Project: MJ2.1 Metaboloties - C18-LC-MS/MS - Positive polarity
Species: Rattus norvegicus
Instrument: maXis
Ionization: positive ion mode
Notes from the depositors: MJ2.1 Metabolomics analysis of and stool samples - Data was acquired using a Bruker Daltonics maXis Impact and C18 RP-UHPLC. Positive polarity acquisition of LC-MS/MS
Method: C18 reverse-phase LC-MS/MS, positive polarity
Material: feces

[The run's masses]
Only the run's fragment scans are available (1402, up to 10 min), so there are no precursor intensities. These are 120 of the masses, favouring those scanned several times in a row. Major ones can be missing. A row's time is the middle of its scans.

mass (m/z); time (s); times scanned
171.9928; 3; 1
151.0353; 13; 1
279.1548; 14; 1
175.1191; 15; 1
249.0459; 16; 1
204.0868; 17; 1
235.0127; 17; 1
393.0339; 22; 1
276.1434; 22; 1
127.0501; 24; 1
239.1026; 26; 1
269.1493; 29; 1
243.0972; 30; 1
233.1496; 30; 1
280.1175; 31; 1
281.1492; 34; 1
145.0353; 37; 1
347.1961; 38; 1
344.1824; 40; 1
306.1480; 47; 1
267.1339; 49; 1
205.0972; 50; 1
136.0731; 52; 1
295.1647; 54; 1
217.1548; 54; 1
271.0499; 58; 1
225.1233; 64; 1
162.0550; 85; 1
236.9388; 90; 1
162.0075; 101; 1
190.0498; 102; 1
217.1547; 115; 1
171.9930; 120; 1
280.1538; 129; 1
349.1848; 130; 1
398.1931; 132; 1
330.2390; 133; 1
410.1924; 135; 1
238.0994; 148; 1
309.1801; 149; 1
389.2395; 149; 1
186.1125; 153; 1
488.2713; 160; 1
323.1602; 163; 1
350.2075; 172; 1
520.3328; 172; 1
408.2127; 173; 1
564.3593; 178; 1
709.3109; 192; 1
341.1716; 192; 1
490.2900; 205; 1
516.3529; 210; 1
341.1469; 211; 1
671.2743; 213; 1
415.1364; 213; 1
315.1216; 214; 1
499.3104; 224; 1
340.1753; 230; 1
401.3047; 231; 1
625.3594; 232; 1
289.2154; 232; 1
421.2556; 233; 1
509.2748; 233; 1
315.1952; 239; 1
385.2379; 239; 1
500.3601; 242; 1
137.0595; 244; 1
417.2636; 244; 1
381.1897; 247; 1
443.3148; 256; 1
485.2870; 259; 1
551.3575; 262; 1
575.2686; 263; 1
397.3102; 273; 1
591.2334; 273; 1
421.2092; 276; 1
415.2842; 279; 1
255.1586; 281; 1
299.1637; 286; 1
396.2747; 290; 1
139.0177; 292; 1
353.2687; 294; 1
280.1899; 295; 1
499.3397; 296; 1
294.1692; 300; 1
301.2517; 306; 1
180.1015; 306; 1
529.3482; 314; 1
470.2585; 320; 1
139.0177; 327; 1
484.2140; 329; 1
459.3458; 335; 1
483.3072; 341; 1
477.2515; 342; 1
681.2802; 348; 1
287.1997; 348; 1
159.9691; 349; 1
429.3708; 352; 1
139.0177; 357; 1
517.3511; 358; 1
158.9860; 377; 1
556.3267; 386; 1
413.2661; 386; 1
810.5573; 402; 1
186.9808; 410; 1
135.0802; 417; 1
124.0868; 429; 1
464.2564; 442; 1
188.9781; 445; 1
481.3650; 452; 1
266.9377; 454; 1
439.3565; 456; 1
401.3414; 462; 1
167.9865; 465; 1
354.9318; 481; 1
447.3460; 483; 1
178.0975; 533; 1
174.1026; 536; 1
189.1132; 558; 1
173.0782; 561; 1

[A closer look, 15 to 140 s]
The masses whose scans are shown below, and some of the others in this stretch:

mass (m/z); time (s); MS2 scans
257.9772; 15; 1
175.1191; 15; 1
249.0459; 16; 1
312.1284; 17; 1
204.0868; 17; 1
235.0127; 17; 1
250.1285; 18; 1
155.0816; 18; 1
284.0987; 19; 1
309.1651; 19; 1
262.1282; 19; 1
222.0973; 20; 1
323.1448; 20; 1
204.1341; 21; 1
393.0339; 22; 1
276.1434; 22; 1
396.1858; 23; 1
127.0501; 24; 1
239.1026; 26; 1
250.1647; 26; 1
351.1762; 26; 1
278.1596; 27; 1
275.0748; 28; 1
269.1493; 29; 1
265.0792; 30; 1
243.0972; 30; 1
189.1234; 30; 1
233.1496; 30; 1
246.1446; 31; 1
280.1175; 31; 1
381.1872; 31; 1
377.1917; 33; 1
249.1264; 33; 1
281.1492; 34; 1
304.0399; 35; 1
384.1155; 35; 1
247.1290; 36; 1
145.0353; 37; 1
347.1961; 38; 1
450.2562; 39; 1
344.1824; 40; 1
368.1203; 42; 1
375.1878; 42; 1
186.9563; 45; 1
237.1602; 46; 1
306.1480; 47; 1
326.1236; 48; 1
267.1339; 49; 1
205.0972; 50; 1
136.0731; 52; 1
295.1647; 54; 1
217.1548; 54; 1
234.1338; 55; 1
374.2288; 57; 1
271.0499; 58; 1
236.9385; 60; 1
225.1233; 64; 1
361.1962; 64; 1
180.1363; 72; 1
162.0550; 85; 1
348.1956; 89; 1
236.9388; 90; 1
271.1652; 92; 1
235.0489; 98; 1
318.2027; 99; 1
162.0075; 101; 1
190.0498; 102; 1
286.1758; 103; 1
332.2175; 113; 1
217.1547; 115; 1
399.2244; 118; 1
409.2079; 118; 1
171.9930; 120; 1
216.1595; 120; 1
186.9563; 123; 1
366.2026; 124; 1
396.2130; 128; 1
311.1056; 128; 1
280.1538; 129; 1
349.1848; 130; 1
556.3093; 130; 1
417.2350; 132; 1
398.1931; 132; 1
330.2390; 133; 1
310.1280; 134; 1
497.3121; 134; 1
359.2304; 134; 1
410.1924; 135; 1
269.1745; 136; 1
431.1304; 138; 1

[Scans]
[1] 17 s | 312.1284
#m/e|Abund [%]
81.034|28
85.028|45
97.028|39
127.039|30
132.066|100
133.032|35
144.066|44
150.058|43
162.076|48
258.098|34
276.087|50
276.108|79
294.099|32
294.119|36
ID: Ion C11H22NO9+, likely [M+H]+ of C11H21NO9; structure open. Confidence 0.91.
Peaks:
- 294.119: C11H20NO8+
- 276.108: C11H18NO7+
- 258.098: C11H16NO6+
- 162.076: C6H12NO4+
- 144.066: C6H10NO3+
- 132.066: C5H10NO3+
- 127.039: C6H7O3+
- 97.028: C5H5O2+
- 85.028: C4H5O2+
- 81.034: C5H5O+

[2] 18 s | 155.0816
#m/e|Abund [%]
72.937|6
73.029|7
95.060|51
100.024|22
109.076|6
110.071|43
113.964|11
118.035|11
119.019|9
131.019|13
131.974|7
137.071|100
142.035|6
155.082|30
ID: Ion C7H11N2O2+, likely [M+H]+ of C7H10N2O2; structure open. Confidence 0.97.
Peaks:
- 155.082: C7H11N2O2+ precursor
- 137.071: C7H9N2O+
- 109.076: C6H9N2+
- 95.060: C5H7N2+
- 73.029: C3H5O2+

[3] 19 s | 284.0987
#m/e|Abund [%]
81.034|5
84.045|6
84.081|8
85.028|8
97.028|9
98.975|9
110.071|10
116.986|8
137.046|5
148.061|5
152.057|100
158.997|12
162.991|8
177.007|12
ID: The ion is C10H14N5O5+. Confidence 0.99.
Peaks:
- 152.057: C5H6N5O+
- 148.061: C5H10NO4+
- 137.046: C5H5N4O+
- 110.071: C5H8N3+
- 97.028: C5H5O2+
- 85.028: C4H5O2+
- 84.081: C5H10N+
- 84.045: C4H6NO+
- 81.034: C5H5O+

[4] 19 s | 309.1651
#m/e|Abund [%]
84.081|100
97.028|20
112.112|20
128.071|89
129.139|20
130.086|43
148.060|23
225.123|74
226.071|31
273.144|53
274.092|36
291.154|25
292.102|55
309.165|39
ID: Ion C12H25N2O7+, likely [M+H]+ of C12H24N2O7; structure open. Confidence 0.96.
Structure candidates for C12H24N2O7 [M+H]+, most likely first:
- fructosyl-lysine, NC(CCCCNCC(=O)C(O)C(O)C(O)CO)C(=O)O, p=0.36
- NC(CCCCNCC1(O)OCC(O)C(O)C1O)C(=O)O, p=0.08
- NCCCCC(NCC(=O)C(O)C(O)C(O)CO)C(=O)O, p=0.05
- e-Fructoselysine, NC(CCCCNCC1(O)OC(CO)C(O)C1O)C(=O)O, p=0.05
- NCCCCC(NCC1(O)OC(CO)C(O)C1O)C(=O)O, p=0.04
- other, p=0.42
Peaks:
- 309.165: C12H25N2O7+ precursor
- 291.154: C12H23N2O6+
- 273.144: C12H21N2O5+
- 225.123: C11H17N2O3+
- 148.060: C5H10NO4+
- 130.086: C6H12NO2+
- 129.139: C7H17N2+
- 128.071: C6H10NO2+
- 112.112: C7H14N+
- 97.028: C5H5O2+
- 84.081: C5H10N+

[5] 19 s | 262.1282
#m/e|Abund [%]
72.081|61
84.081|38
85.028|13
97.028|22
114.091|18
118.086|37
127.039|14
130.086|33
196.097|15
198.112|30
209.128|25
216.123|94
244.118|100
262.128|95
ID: The ion is C11H20NO6+. This ion alone may not settle the call. Confidence 0.94.
Peaks:
- 262.128: C11H20NO6+ precursor
- 244.118: C11H18NO5+
- 216.123: C10H18NO4+
- 198.112: C10H16NO3+
- 196.097: C10H14NO3+
- 130.086: C6H12NO2+
- 127.039: C6H7O3+
- 118.086: C5H12NO2+
- 114.091: C6H12NO+
- 97.028: C5H5O2+
- 85.028: C4H5O2+
- 84.081: C5H10N+
- 72.081: C4H10N+

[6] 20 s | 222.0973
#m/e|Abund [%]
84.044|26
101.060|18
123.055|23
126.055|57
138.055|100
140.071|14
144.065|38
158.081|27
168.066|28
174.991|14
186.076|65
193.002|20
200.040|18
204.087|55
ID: Ion C8H16NO6+, likely [M+H]+ of C8H15NO6; structure open. Confidence 0.95. Likely class: Organooxygen compounds.
Structure candidates for C8H15NO6 [M+H]+, most likely first:
- N-Acetyl-D-Mannosamine, CC(=O)NC(C=O)C(O)C(O)C(O)CO, p=0.11
- N-acetylglucosamine, CC(=O)NC1C(O)OC(CO)C(O)C1O, p=0.10
- CN(C=O)C1C(O)OC(CO)C(O)C1O, p=0.04
- other, p=0.75
Peaks:
- 204.087: C8H14NO5+
- 186.076: C8H12NO4+
- 168.066: C8H10NO3+
- 158.081: C7H12NO3+
- 144.065: C6H10NO3+
- 140.071: C7H10NO2+
- 138.055: C7H8NO2+
- 126.055: C6H8NO2+
- 101.060: C5H9O2+
- 84.044: C4H6NO+

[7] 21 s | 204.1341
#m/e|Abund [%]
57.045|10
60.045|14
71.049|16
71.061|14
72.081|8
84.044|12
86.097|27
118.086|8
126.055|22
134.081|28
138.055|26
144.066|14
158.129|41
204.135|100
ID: Ion C8H18N3O3+, likely [M+H]+ of C8H17N3O3; structure open. Confidence 0.95.
Structure candidates for C8H17N3O3 [M+H]+, most likely first:
- CN=C(NC)NCCCC(O)C(=O)O (in silico), p=0.20
- other, p=0.80
Peaks:
- 204.135: C8H18N3O3+ precursor
- 158.129: C7H16N3O+
- 144.066: C6H10NO3+
- 134.081: C5H12NO3+
- 126.055: C6H8NO2+
- 118.086: C5H12NO2+
- 86.097: C5H12N+
- 84.044: C4H6NO+
- 72.081: C4H10N+
- 71.061: C3H7N2+
- 71.049: C4H7O+
- 60.045: C2H6NO+
- 57.045: C2H5N2+

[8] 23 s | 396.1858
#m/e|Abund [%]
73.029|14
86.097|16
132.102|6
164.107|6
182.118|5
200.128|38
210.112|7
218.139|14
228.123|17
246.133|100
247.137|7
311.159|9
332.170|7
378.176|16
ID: Ion C16H30NO10+, likely [M+H]+ of C16H29NO10; structure open. Confidence 0.76.
Peaks:
- 378.176: C16H28NO9+
- 332.170: C15H26NO7+
- 246.133: C11H20NO5+
- 228.123: C11H18NO4+
- 218.139: C10H20NO4+
- 210.112: C11H16NO3+
- 200.128: C10H18NO3+
- 182.118: C10H16NO2+
- 164.107: C10H14NO+
- 132.102: C6H14NO2+
- 86.097: C5H12N+
- 73.029: C3H5O2+

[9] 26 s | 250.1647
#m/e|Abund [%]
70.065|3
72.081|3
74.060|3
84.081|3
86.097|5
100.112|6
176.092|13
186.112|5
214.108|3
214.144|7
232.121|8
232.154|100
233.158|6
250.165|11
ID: Ion C11H24NO5+, likely [M+H]+ of C11H23NO5; structure open. Confidence 0.98. Likely class: Organooxygen compounds.
Structure candidates for C11H23NO5 [M+H]+, most likely first:
- 3-[butyl(methyl)amino]-6-(hydroxymethyl)oxane-2,4,5-triol, CCCCN(C)C1C(O)OC(CO)C(O)C1O, p=0.24
- 3,4,5,6-tetrahydroxy-2-(pentylamino)hexanal, CCCCCNC(C=O)C(O)C(O)C(O)CO, p=0.11
- CCC(C)N(C)C1C(O)OC(CO)C(O)C1O, p=0.04
- other, p=0.61
Peaks:
- 250.165: C11H24NO5+ precursor
- 232.154: C11H22NO4+
- 214.144: C11H20NO3+
- 186.112: C9H16NO3+
- 176.092: C7H14NO4+
- 100.112: C6H14N+
- 86.097: C5H12N+

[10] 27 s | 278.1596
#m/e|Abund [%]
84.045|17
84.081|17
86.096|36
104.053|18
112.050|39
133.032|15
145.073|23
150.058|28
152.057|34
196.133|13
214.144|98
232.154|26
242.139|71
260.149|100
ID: Ion C12H24NO6+, likely [M+H]+ of C12H23NO6; structure open. Confidence 0.74. Likely class: Carboxylic acids and derivatives.
Peaks:
- 260.149: C12H22NO5+
- 242.139: C12H20NO4+
- 232.154: C11H22NO4+
- 214.144: C11H20NO3+
- 196.133: C11H18NO2+
- 86.096: C5H12N+
- 84.081: C5H10N+
- 84.045: C4H6NO+

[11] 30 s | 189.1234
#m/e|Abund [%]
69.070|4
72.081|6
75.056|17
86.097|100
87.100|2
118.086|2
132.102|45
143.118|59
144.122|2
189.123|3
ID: Ion C8H17N2O3+, likely [M+H]+ of C8H16N2O3; structure open. Confidence 0.97. Likely class: Carboxylic acids and derivatives.
Structure candidates for C8H16N2O3 [M+H]+, most likely first:
- Gly-Ile, CCC(C)C(NC(=O)CN)C(=O)O, p=0.15
- Gly-Leu, CC(C)CC(NC(=O)CN)C(=O)O, p=0.12
- other, p=0.73
Peaks:
- 189.123: C8H17N2O3+ precursor
- 143.118: C7H15N2O+
- 132.102: C6H14NO2+
- 86.097: C5H12N+
- 75.056: C2H7N2O+
- 72.081: C4H10N+

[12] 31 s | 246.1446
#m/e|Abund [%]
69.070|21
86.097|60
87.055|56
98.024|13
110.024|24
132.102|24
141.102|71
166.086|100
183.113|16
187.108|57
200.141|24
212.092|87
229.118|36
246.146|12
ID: Ion C10H20N3O4+, likely [M+H]+ of C10H19N3O4; structure open. Confidence 0.98. Likely class: Carboxylic acids and derivatives.
Structure candidates for C10H19N3O4 [M+H]+, most likely first:
- Asparaginyl-Isoleucine, CCC(C)C(NC(=O)C(N)CC(N)=O)C(=O)O, p=0.18
- Asn-Leu, CC(C)CC(NC(=O)C(N)CC(N)=O)C(=O)O, p=0.04
- other, p=0.78
Peaks:
- 246.146: C10H20N3O4+ precursor
- 229.118: C10H17N2O4+
- 187.108: C8H15N2O3+
- 183.113: C9H15N2O2+
- 166.086: C9H12NO2+
- 141.102: C7H13N2O+
- 132.102: C6H14NO2+
- 110.024: C5H4NO2+
- 98.024: C4H4NO2+
- 87.055: C3H7N2O+
- 86.097: C5H12N+
- 69.070: C5H9+

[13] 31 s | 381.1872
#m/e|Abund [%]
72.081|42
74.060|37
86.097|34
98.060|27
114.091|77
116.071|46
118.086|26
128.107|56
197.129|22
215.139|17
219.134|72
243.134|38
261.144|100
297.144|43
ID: Ion C15H29N2O9+, likely [M+H]+ of C15H28N2O9; structure open. Confidence 0.95.
Peaks:
- 297.144: C14H21N2O5+
- 261.144: C11H21N2O5+
- 243.134: C11H19N2O4+
- 219.134: C9H19N2O4+
- 215.139: C10H19N2O3+
- 197.129: C10H17N2O2+
- 128.107: C7H14NO+
- 118.086: C5H12NO2+
- 116.071: C5H10NO2+
- 114.091: C6H12NO+
- 98.060: C5H8NO+
- 86.097: C5H12N+
- 74.060: C3H8NO+
- 72.081: C4H10N+

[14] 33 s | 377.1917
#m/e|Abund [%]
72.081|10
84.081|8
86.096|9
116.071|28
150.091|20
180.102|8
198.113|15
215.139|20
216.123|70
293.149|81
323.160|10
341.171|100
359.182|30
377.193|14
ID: Ion C16H29N2O8+, likely [M+H]+ of C16H28N2O8; structure open. Confidence 0.90. Likely class: Carboxylic acids and derivatives.
Structure candidates for C16H28N2O8 [M+H]+, most likely first:
- CC(C)C(NCC(=O)C(O)C(O)C(O)CO)C(=O)N1CCCC1C(=O)O (in silico), p=0.09
- CC(C)C(NCC1(O)OC(CO)C(O)C1O)C(=O)N1CCCC1C(=O)O (in silico), p=0.05
- other, p=0.86
Peaks:
- 377.193: C16H29N2O8+ precursor
- 359.182: C16H27N2O7+
- 341.171: C16H25N2O6+
- 323.160: C16H23N2O5+
- 293.149: C15H21N2O4+
- 216.123: C10H18NO4+
- 215.139: C10H19N2O3+
- 198.113: C10H16NO3+
- 180.102: C10H14NO2+
- 150.091: C9H12NO+
- 116.071: C5H10NO2+
- 86.096: C5H12N+
- 84.081: C5H10N+
- 72.081: C4H10N+

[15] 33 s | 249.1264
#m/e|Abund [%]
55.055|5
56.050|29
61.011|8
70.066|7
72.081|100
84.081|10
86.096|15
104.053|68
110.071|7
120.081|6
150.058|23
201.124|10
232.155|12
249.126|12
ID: Formula C10H20N2O3S, ion [M+H]+. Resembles met-val (C(N)(CCSC)C(=O)NC(C(=O)O)C(C)C) but not peak for peak; possibly an isomer. Ambiguous: CSCCC(NC(=O)C(N)C(C)C)C(=O)O fits too. Class: Carboxylic acids and derivatives.
Peaks:
- 249.126: C10H21N2O3S+ precursor
- 201.124: C9H17N2O3+
- 120.081: C8H10N+
- 104.053: C4H10NS+
- 86.096: C5H12N+
- 84.081: C5H10N+
- 72.081: C4H10N+
- 70.066: C4H8N+
- 61.011: C2H5S+
- 56.050: C3H6N+
- 55.055: C4H7+

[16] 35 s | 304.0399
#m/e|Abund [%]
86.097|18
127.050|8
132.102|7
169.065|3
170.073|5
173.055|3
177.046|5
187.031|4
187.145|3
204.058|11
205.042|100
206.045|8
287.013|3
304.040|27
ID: Low-mass fragments fit 86.097 C5H12N+. Often a marker: 86.097 (leucine or isoleucine immonium); isomers are possible. Tentative formulas, best first: C12H15ClNO4S+, score 0.10.

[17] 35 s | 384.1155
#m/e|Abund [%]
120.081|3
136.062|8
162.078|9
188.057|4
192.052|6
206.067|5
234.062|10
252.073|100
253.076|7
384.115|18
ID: [M+H]+, C14H17N5O8, O=C(O)CC(Nc1ncnc2c1ncn2C1OC(CO)C(O)C1O)C(=O)O, S-N6-succinyladenosine [level 2]. (Nucleosides, nucleotides, and analogues > Purine nucleosides).
Peaks:
- 384.115: C14H18N5O8+ precursor
- 252.073: C9H10N5O4+
- 234.062: C9H8N5O3+
- 206.067: C8H8N5O2+
- 192.052: C7H6N5O2+
- 188.057: C8H6N5O+
- 162.078: C7H8N5+
- 136.062: C5H6N5+ protonated adenine

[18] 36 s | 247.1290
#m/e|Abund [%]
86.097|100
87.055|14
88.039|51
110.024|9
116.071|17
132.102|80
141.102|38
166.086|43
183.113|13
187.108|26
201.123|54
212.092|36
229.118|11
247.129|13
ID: Level 2: aspartylleucine | C10H18N2O5 | [M+H]+ | CC(C)CC(NC(=O)C(N)CC(=O)O)C(=O)O Isomers are not excluded. Belongs to Organic acids and derivatives > Carboxylic acids and derivatives.
Peaks:
- 247.129: C10H19N2O5+ precursor
- 229.118: C10H17N2O4+
- 212.092: C10H14NO4+
- 201.123: C9H17N2O3+
- 187.108: C8H15N2O3+
- 183.113: C9H15N2O2+
- 166.086: C9H12NO2+
- 141.102: C7H13N2O+
- 132.102: C6H14NO2+
- 116.071: C5H10NO2+
- 110.024: C5H4NO2+
- 88.039: C3H6NO2+
- 87.055: C3H7N2O+
- 86.097: C5H12N+

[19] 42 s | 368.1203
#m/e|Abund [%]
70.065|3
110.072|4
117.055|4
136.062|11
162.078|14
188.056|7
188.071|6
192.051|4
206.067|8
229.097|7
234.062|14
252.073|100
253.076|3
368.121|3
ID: Ion C14H18N5O7+, likely [M+H]+ of C14H17N5O7; structure open. Confidence 0.98. Likely class: Purine nucleosides.
Structure candidates for C14H17N5O7 [M+H]+, most likely first:
- O=C(O)CC(Nc1ncnc2c1ncn2C1CC(O)C(CO)O1)C(=O)O (in silico), p=0.21
- other, p=0.79
Peaks:
- 368.121: C14H18N5O7+ precursor
- 252.073: C9H10N5O4+
- 229.097: C13H13N2O2+
- 206.067: C8H8N5O2+
- 188.071: C11H10NO2+
- 188.056: C8H6N5O+
- 162.078: C7H8N5+
- 136.062: C5H6N5+

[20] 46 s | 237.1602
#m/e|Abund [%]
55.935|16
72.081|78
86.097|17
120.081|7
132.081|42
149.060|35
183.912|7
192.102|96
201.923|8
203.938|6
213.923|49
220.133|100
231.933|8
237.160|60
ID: The ion is C13H21N2O2+. Confidence 0.99.
Structure candidates for C13H20N2O2 [M+H]+, most likely first:
- N-(4-aminobutyl)-3-(2-hydroxyphenyl)propanamide, NCCCCNC(=O)CCc1ccccc1O, p=0.14
- N-(4-aminobutyl)-3-(4-hydroxyphenyl)propanimidic acid, NCCCCNC(=O)CCc1ccc(O)cc1, p=0.05
- NCCCCNC(=O)C(O)Cc1ccccc1 (in silico), p=0.03
- other, p=0.78
Peaks:
- 237.160: C13H21N2O2+ precursor
- 220.133: C13H18NO2+
- 192.102: C11H14NO2+
- 149.060: C9H9O2+
- 132.081: C9H10N+
- 120.081: C8H10N+
- 86.097: C5H12N+
- 72.081: C4H10N+

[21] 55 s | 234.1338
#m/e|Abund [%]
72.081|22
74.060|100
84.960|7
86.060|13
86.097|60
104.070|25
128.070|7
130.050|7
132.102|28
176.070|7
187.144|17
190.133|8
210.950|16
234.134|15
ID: Ion C10H20NO5+, likely [M+H]+ of C10H19NO5; structure open. Confidence 0.93. Likely class: Carboxylic acids and derivatives.
Peaks:
- 234.134: C10H20NO5+ precursor
- 132.102: C6H14NO2+
- 130.050: C5H8NO3+
- 128.070: C6H10NO2+
- 104.070: C4H10NO2+
- 86.097: C5H12N+
- 86.060: C4H8NO+
- 74.060: C3H8NO+
- 72.081: C4H10N+

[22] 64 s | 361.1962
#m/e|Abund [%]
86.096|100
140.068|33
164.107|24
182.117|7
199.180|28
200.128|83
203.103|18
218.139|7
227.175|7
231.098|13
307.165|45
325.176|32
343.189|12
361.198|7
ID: Ion C16H29N2O7+, likely [M+H]+ of C16H28N2O7; structure open. Confidence 0.86. Likely class: Carboxylic acids and derivatives.
Peaks:
- 361.198: C16H29N2O7+ precursor
- 325.176: C16H25N2O5+
- 307.165: C16H23N2O4+
- 231.098: C9H15N2O5+
- 227.175: C12H23N2O2+
- 218.139: C10H20NO4+
- 203.103: C8H15N2O4+
- 200.128: C10H18NO3+
- 199.180: C11H23N2O+
- 182.117: C10H16NO2+
- 164.107: C10H14NO+
- 86.096: C5H12N+

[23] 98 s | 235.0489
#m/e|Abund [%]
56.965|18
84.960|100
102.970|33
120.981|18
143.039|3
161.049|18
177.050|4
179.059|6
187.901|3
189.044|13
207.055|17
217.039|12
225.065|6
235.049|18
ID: Probably not a sample metabolite as such: calcium adduct ion, CaC7H15O6+. Confidence 0.77.

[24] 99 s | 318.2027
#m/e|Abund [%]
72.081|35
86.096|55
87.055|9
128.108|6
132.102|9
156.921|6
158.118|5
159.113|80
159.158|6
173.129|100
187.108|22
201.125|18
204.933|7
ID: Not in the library, but it fragments like Ser-Ile (CCC(C)C(NC(=O)C(N)CO)C(=O)O) offset by +99.0684 = +C5H9NO. Formula C14H27N3O5, [M+H]+. Reads as a valine-size residue added. The link is tentative.
Peaks:
- 187.108: C8H15N2O3+
- 173.129: C8H17N2O2+
- 159.113: C7H15N2O2+
- 132.102: C6H14NO2+
- 128.108: C7H14NO+
- 87.055: C3H7N2O+
- 86.096: C5H12N+
- 72.081: C4H10N+

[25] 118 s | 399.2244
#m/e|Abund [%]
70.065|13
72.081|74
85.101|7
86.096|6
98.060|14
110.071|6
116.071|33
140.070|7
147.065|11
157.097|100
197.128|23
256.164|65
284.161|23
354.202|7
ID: Ion C18H31N4O6+, likely [M+H]+ of C18H30N4O6; structure open. Confidence 0.83.
Peaks:
- 354.202: C17H28N3O5+
- 284.161: C13H22N3O4+
- 256.164: C12H22N3O3+
- 197.128: C10H17N2O2+
- 157.097: C7H13N2O2+
- 147.065: C6H11O4+
- 140.070: C7H10NO2+
- 116.071: C5H10NO2+
- 110.071: C5H8N3+
- 98.060: C5H8NO+
- 86.096: C5H12N+
- 85.101: C6H13+
- 72.081: C4H10N+
- 70.065: C4H8N+

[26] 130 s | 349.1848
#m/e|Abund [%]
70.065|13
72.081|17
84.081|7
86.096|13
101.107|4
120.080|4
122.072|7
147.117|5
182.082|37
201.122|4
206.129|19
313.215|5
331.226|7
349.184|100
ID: Low-mass fragments fit 147.117 C11H15+, 120.080 C8H10N+, 101.107 C5H13N2+, 86.096 C5H12N+, 84.081 C5H10N+, 72.081 C4H10N+, 70.065 C4H8N+. Often a marker: 86.096 (leucine or isoleucine immonium), 84.081 (lysine or pipecolate immonium), 70.065 (proline immonium); isomers are possible.

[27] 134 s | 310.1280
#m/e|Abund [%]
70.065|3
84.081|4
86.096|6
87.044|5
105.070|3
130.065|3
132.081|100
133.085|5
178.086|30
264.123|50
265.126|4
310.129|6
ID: Ion C15H20NO6+; neutral C15H19NO6, RDBE 7; structure open.
Peaks:
- 310.129: C15H20NO6+ precursor
- 264.123: C14H18NO4+
- 178.086: C10H12NO2+
- 132.081: C9H10N+
- 87.044: C4H7O2+
- 86.096: C5H12N+

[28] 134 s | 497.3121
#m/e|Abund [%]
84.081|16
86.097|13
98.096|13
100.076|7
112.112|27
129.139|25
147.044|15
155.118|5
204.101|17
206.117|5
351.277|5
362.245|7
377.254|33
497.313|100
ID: Ion C28H41N4O4+, likely [M+H]+ of C28H40N4O4; structure open. Confidence 0.92.
Structure candidates for C28H40N4O4 [M+H]+, most likely first:
- O=C1CC(c2ccc(O)cc2)NCCCNCCCCN(C(=O)CCc2ccc(O)cc2)CCCN1 (in silico), p=0.20
- other, p=0.80
Peaks:
- 497.313: C28H41N4O4+ precursor
- 377.254: C20H33N4O3+
- 362.245: C20H32N3O3+
- 206.117: C12H16NO2+
- 204.101: C12H14NO2+
- 155.118: C8H15N2O+
- 147.044: C9H7O2+
- 129.139: C7H17N2+
- 112.112: C7H14N+
- 100.076: C5H10NO+
- 98.096: C6H12N+
- 86.097: C5H12N+
- 84.081: C5H10N+

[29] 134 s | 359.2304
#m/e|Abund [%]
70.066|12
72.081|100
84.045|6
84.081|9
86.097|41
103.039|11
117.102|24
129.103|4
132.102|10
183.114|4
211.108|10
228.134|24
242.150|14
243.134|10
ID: Ion C16H31N4O5+, likely [M+H]+ of C16H30N4O5; structure open. Confidence 0.93.
Peaks:
- 243.134: C11H19N2O4+
- 242.150: C11H20N3O3+
- 228.134: C10H18N3O3+
- 211.108: C10H15N2O3+
- 132.102: C6H14NO2+
- 129.103: C6H13N2O+
- 117.102: C5H13N2O+
- 103.039: C4H7O3+
- 86.097: C5H12N+
- 84.081: C5H10N+
- 84.045: C4H6NO+
- 72.081: C4H10N+
- 70.066: C4H8N+

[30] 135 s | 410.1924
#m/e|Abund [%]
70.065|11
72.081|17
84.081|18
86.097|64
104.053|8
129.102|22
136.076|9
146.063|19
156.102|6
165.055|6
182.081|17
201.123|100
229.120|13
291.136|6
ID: Tentatively Asp-Ile-Tyr, CCC(C)C(NC(=O)C(N)CC(=O)O)C(=O)NC(Cc1ccc(O)cc1)C(=O)O or a related isomer (C19H27N3O7, [M+H]+). Confidence 0.52. Likely class: Polypeptides.
Structure candidates for C19H27N3O7 [M+H]+, most likely first:
- Asp-Ile-Tyr, CCC(C)C(NC(=O)C(N)CC(=O)O)C(=O)NC(Cc1ccc(O)cc1)C(=O)O, p=0.32
- Asp-Leu-Tyr, CC(C)CC(NC(=O)C(N)CC(=O)O)C(=O)NC(Cc1ccc(O)cc1)C(=O)O, p=0.08
- other, p=0.60
Peaks:
- 229.120: C13H15N3O+•
- 201.123: C9H17N2O3+
- 182.081: C9H12NO3+
- 165.055: C9H9O3+
- 156.102: C8H14NO2+
- 136.076: C8H10NO+
- 129.102: C6H13N2O+
- 86.097: C5H12N+
- 84.081: C5H10N+
- 72.081: C4H10N+
- 70.065: C4H8N+

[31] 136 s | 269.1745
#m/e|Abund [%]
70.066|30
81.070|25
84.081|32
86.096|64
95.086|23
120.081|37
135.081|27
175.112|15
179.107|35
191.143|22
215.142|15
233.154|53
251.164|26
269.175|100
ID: Mass differences fit H2O to 251.164, 2 H2O to 233.154, 3 H2O to 215.142. Low-mass fragments fit 135.081 C9H11O+, 120.081 C8H10N+, 95.086 C7H11+, 86.096 C5H12N+, 84.081 C5H10N+, 81.070 C6H9+, 70.066 C4H8N+. Often a marker: 120.081 (phenylalanine immonium), 86.096 (leucine or isoleucine immonium), 84.081 (lysine or pipecolate immonium); isomers are possible.

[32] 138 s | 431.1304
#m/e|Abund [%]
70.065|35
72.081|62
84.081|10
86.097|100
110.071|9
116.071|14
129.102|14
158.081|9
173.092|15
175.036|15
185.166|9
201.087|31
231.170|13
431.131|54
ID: Low-mass fragments fit 173.092 C7H13N2O3+, 158.081 C7H12NO3+, 116.071 C5H10NO2+, 110.071 C5H8N3+, 86.097 C5H12N+, 84.081 C5H10N+, 72.081 C4H10N+, 70.065 C4H8N+. Often a marker: 86.097 (leucine or isoleucine immonium), 70.065 (proline immonium); isomers are possible. Tentative formulas, best first: C18H19N6O7+, score 0.18.

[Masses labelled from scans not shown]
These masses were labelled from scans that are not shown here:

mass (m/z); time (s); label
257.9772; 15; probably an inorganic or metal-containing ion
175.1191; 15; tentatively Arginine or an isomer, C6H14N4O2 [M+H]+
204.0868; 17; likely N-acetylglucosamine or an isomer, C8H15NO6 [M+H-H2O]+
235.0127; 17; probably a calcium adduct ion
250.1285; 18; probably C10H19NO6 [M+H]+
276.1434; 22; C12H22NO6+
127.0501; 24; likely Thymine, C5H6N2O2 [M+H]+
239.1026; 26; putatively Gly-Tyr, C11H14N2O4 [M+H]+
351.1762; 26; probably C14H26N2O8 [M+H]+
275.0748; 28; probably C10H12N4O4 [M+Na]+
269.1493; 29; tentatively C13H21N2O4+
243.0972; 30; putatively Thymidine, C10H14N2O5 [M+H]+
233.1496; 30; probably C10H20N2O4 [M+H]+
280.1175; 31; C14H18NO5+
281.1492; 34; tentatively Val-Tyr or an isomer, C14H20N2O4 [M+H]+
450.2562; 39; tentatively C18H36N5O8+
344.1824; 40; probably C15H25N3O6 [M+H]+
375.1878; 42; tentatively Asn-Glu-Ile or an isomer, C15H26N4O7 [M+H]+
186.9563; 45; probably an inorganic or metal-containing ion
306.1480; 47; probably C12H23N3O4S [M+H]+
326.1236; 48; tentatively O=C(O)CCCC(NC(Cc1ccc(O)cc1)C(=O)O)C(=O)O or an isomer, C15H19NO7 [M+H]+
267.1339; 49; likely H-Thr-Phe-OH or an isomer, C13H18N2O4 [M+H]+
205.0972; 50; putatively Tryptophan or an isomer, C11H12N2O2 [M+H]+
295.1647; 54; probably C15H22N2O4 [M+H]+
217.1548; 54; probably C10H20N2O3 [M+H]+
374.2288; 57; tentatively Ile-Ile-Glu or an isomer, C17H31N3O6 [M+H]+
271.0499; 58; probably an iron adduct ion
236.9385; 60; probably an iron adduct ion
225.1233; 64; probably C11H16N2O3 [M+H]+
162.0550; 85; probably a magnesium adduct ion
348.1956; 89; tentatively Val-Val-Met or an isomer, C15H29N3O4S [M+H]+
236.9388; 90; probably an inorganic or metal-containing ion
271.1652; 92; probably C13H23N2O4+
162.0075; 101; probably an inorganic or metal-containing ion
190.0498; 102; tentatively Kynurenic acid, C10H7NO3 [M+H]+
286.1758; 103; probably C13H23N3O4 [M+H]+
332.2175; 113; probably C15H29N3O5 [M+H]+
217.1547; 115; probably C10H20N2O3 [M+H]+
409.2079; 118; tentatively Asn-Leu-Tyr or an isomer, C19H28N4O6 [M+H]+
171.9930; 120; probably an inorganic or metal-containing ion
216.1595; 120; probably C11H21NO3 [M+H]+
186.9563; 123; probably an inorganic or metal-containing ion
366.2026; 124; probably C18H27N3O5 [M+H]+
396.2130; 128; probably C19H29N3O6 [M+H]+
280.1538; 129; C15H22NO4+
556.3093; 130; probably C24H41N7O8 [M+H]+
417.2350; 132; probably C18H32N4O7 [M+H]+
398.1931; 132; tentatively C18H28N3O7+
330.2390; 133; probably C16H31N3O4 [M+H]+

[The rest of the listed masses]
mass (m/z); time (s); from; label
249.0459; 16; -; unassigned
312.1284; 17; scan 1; probably C11H21NO9 [M+H]+
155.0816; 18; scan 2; probably C7H10N2O2 [M+H]+
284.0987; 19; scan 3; C10H14N5O5+
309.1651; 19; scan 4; probably C12H24N2O7 [M+H]+
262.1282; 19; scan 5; probably C11H20NO6+
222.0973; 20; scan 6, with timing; probably [M+H]+ of the molecule that gives 204.0868 (likely N-acetylglucosamine or an isomer)
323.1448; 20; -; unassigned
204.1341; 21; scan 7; probably C8H17N3O3 [M+H]+
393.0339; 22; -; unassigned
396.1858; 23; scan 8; probably C16H29NO10 [M+H]+
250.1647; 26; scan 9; probably C11H23NO5 [M+H]+
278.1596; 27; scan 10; probably C12H23NO6 [M+H]+
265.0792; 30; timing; probably [M+Na]+ of the molecule that gives 243.0972 (putatively Thymidine)
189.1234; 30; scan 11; probably C8H16N2O3 [M+H]+
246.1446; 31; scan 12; probably C10H19N3O4 [M+H]+
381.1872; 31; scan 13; probably C15H28N2O9 [M+H]+
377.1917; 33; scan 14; probably C16H28N2O8 [M+H]+
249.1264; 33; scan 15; tentatively met-val or an isomer, C10H20N2O3S [M+H]+
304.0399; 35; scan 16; unassigned
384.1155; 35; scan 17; putatively S-N6-succinyladenosine, C14H17N5O8 [M+H]+
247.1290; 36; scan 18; putatively aspartylleucine or an isomer, C10H18N2O5 [M+H]+
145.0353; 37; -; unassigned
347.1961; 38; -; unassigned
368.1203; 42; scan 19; probably C14H17N5O7 [M+H]+
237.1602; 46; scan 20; C13H21N2O2+
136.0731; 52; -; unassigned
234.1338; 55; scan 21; probably C10H19NO5 [M+H]+
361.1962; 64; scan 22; probably C16H28N2O7 [M+H]+
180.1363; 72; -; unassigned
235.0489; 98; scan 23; probably a calcium adduct ion
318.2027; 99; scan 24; probably C14H27N3O5 [M+H]+
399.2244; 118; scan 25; probably C18H30N4O6 [M+H]+
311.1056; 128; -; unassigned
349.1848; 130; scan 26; unassigned
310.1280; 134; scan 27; C15H20NO6+
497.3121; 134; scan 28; probably C28H40N4O4 [M+H]+
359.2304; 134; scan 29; probably C16H30N4O5 [M+H]+
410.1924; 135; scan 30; tentatively Asp-Ile-Tyr or an isomer, C19H27N3O7 [M+H]+
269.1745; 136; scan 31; unassigned
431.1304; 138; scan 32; unassigned

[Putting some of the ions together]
- At 17 s, 2 masses probably come from one molecule, likely N-acetylglucosamine or an isomer (C8H15NO6): 204.0868 [M+H-H2O]+ and 222.0973 [M+H]+.
- At 30 s, 2 masses probably come from one molecule, putatively Thymidine (C10H14N2O5): 243.0972 [M+H]+ and 265.0792 [M+Na]+.